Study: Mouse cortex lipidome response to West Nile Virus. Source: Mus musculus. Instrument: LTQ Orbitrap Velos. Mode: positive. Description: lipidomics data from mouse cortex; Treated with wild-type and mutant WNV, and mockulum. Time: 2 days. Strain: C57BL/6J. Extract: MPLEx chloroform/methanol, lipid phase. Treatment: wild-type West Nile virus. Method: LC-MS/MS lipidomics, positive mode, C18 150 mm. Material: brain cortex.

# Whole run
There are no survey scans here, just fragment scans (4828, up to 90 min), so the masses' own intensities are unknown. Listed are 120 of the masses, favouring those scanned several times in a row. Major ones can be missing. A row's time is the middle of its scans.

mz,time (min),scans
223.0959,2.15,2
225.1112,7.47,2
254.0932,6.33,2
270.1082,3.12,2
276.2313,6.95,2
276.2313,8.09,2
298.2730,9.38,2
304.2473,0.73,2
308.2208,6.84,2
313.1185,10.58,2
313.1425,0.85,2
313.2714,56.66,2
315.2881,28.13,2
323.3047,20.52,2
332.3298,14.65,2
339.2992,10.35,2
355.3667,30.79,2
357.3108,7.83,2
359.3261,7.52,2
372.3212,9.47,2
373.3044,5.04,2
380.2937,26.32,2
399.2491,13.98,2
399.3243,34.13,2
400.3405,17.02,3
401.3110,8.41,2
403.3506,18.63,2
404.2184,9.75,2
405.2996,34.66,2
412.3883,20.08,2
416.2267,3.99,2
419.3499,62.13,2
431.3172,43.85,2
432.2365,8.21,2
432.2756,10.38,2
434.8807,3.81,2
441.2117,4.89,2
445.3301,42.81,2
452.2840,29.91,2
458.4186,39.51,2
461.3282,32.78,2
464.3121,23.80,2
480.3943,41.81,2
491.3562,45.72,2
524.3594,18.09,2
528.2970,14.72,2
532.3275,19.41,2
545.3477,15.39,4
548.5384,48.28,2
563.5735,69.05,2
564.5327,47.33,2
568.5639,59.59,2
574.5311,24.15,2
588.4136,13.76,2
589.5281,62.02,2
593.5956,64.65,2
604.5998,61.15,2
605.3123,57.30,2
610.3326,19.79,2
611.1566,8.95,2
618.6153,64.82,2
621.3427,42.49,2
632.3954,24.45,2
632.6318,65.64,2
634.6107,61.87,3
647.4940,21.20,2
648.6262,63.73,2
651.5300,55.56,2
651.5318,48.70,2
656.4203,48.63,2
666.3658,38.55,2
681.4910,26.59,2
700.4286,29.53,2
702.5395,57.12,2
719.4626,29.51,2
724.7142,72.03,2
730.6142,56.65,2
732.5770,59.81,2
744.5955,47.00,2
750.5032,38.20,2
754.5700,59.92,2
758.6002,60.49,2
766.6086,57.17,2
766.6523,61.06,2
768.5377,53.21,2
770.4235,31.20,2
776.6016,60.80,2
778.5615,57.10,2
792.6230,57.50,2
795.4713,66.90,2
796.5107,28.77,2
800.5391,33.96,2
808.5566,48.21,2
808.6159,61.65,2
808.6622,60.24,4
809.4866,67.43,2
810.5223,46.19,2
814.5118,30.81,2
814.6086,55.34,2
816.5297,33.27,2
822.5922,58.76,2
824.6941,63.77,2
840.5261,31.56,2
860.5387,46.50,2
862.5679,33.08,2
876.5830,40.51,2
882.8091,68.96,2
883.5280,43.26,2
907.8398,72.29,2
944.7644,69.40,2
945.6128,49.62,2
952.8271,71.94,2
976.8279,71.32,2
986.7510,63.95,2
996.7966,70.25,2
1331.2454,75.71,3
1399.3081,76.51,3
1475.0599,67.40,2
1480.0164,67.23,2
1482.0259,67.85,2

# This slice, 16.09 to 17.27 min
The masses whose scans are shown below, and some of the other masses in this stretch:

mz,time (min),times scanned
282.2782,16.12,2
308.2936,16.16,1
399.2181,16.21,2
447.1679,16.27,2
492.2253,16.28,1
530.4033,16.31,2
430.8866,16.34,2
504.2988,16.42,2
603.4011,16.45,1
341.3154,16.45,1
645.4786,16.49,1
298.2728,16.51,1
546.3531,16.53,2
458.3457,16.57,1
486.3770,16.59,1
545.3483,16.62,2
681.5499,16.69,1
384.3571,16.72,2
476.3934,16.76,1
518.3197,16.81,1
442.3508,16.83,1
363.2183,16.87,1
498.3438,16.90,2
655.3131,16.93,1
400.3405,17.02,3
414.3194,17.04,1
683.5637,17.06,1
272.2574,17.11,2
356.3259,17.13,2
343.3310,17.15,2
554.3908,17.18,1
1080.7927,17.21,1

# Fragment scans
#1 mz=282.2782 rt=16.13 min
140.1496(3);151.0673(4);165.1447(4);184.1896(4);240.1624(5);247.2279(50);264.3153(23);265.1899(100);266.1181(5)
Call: Ion formula probably C18H36NO+. Much of the strong signal is not assigned to this ion.

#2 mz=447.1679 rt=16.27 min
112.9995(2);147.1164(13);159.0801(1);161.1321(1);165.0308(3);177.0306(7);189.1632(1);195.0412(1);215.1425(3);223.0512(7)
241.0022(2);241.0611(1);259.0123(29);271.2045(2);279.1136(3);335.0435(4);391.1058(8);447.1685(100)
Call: Neutral losses: C4H8 to 391.1058. Fragments with one fitting formula: 147.1164 C11H15+. Candidate ion formulas, none certain: C20H33O7P2+ 0.26. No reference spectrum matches.

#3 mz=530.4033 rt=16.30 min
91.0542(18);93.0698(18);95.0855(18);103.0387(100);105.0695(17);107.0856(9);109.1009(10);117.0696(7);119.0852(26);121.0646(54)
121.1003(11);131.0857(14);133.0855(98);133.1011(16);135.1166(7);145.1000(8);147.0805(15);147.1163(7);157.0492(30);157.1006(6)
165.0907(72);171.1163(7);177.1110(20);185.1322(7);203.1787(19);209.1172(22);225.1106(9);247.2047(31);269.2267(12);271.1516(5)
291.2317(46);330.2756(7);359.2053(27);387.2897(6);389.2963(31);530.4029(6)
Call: Ion C29H56NO7+, likely [M+NH4]+ of C29H52O7; structure open.
Chance of each structure for C29H52O7 [M+NH4]+:
- CCCCCCCCCc1ccc(OCCOCCOCCOCCOCCOCCOCC)cc1: 7%
- CCCCCCCCCCCc1ccc(OCCOCCOCCOCCOCCOCCO)cc1 (in silico): 3%
- CC(C)OCCOCCOCCOCCOCCOCCOc1ccc(C(C)(C)CC(C)(C)C)cc1 (in silico): 3%
- none of these: 87%
Peak assignments:
- 530.4029 precursor
- 359.2053 C18H31O7+
- 291.2317 C19H31O2+
- 269.2267 C20H29+
- 247.2047 C17H27O+
- 225.1106 C12H17O4+
- 209.1172 C12H17O3+
- 203.1787 C15H23+
- 185.1322 C14H17+
- 171.1163 C13H15+
- 165.0907 C10H13O2+
- 157.1006 C12H13+
- 157.0492 C7H9O4+
- 147.1163 C11H15+
- 147.0805 C10H11O+
- 145.1000 C11H13+
- 135.1166 C10H15+
- 133.1011 C10H13+
- 131.0857 C10H11+
- 121.1003 C9H13+
- 121.0646 C8H9O+
- 119.0852 C9H11+
- 117.0696 C9H9+
- 109.1009 C8H13+
- 107.0856 C8H11+
- 105.0695 C8H9+
- 103.0387 C4H7O3+
- 95.0855 C7H11+
- 93.0698 C7H9+
- 91.0542 C7H7+

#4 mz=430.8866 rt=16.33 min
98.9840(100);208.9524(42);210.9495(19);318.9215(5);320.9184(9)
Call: Reads as inorganic or metal-containing ion.

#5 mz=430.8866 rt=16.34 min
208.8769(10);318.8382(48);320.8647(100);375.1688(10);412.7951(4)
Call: Reads as inorganic or metal-containing ion. This scan alone may not settle the call.

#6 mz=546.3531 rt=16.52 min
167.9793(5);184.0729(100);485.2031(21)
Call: Ion C28H53NO7P+, likely [M+H]+ of C28H52NO7P; structure open.
Peak assignments:
- 184.0729 C5H15NO4P+

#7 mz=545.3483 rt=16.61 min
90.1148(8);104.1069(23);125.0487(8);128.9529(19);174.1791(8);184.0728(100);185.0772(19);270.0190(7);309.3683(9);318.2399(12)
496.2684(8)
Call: Ion formula probably C31H50N2O4P+. This ion alone may not settle the call.
Peak assignments:
- 184.0728 C5H15NO4P+
- 104.1069 C5H14NO+

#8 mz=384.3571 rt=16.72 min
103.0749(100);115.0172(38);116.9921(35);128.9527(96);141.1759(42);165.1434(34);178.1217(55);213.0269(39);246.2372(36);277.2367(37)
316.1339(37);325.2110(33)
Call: Ion formula probably C22H46N3O2+. This scan alone may not settle the call.

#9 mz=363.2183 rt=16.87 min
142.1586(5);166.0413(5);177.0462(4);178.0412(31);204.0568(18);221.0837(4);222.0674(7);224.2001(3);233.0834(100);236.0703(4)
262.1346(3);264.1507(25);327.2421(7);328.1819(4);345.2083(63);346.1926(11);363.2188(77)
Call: Ion C21H32ClN2O+, likely [M+H]+ of C21H31ClN2O; structure open.
Peak assignments:
- 363.2188 precursor
- 346.1926 C21H29ClNO+ (loss of NH3)
- 345.2083 C21H30ClN2+ (loss of H2O)
- 328.1819 C21H27ClN+ (loss of H2O + NH3)
- 327.2421 C21H31N2O+ (loss of HCl)
- 264.1507 C16H23ClN+ (loss of C5H9NO)
- 233.0834 C13H14ClN2+
- 222.0674 C12H13ClNO+
- 204.0568 C12H11ClN+
- 178.0412 C10H9ClN+
- 166.0413 C9H9ClN+
- 142.1586 C9H20N+

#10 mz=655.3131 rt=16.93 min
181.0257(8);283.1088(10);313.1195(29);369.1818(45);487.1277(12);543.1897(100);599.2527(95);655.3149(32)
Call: Neutral losses: C4H8 to 599.2527. Candidate ion formulas, none certain: C40H44N2NaO5+ 0.21. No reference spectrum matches.

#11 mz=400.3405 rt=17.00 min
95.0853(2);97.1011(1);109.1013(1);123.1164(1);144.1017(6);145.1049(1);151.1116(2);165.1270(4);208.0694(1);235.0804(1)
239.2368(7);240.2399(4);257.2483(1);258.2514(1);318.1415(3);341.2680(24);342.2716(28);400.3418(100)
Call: Ion formula C23H46NO4+; adduct and structure open.
Peak assignments:
- 400.3418 precursor
- 341.2680 C20H37O4+ (loss of C3H9N)
- 239.2368 C16H31O+
- 165.1270 C11H17O+
- 151.1116 C10H15O+
- 144.1017 C7H14NO2+
- 123.1164 C9H15+
- 109.1013 C8H13+
- 95.0853 C7H11+

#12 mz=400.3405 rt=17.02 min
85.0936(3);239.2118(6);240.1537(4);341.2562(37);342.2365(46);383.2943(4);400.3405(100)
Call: Ion formula probably C23H46NO4+. This scan alone may not settle the call.

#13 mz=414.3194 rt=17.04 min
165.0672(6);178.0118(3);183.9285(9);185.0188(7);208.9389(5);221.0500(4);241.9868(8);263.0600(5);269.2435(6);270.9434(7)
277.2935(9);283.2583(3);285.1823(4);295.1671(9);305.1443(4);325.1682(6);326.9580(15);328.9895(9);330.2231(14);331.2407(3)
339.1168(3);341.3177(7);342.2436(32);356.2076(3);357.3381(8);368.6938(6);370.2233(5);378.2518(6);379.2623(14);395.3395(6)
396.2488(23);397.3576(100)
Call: Ion formula C23H44NO5+; adduct and structure open. This scan alone may not settle the call. Much of the strong signal is not assigned to this ion.

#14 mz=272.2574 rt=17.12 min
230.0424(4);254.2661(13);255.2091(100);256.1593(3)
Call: Ion formula C16H34NO2+; adduct and structure open. Much of the strong signal is not assigned to this ion.

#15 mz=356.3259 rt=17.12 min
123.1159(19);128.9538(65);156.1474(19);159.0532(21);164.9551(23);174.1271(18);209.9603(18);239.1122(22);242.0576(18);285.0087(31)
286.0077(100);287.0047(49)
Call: Fragments with one fitting formula: 123.1159 C9H15+. Formula: undetermined. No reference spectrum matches.

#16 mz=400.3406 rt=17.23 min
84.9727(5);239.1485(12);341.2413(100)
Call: Ion formula C23H46NO4+; adduct and structure open. Much of the strong signal is not assigned to this ion.

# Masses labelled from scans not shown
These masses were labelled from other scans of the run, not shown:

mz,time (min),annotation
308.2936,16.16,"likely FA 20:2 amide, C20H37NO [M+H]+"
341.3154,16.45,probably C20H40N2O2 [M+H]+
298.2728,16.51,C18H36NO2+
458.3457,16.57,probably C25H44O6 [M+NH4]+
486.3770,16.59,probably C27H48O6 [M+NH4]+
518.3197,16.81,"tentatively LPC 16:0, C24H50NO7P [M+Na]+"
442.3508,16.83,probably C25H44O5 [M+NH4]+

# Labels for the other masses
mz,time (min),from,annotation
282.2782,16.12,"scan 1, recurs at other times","tentatively C18H36NO+ (the spectrum may be mixed) (perhaps background, or a peak's tail)"
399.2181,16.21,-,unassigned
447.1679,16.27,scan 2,unassigned
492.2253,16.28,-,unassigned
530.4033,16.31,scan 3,probably C29H52O7 [M+NH4]+
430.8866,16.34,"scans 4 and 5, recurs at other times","probably an inorganic or metal-containing ion (perhaps background, or a peak's tail)"
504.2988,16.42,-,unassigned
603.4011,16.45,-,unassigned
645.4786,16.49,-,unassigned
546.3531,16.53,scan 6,probably C28H52NO7P [M+H]+
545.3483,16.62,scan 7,tentatively C31H50N2O4P+
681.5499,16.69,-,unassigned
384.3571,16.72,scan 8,tentatively C22H46N3O2+
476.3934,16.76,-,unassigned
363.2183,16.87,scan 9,probably C21H31ClN2O [M+H]+
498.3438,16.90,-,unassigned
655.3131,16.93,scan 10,unassigned
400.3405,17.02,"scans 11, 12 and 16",C23H46NO4+
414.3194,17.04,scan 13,probably C23H44NO5+ (the spectrum may be mixed)
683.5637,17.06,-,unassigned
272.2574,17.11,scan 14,probably C16H34NO2+ (the spectrum may be mixed)
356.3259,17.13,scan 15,unassigned
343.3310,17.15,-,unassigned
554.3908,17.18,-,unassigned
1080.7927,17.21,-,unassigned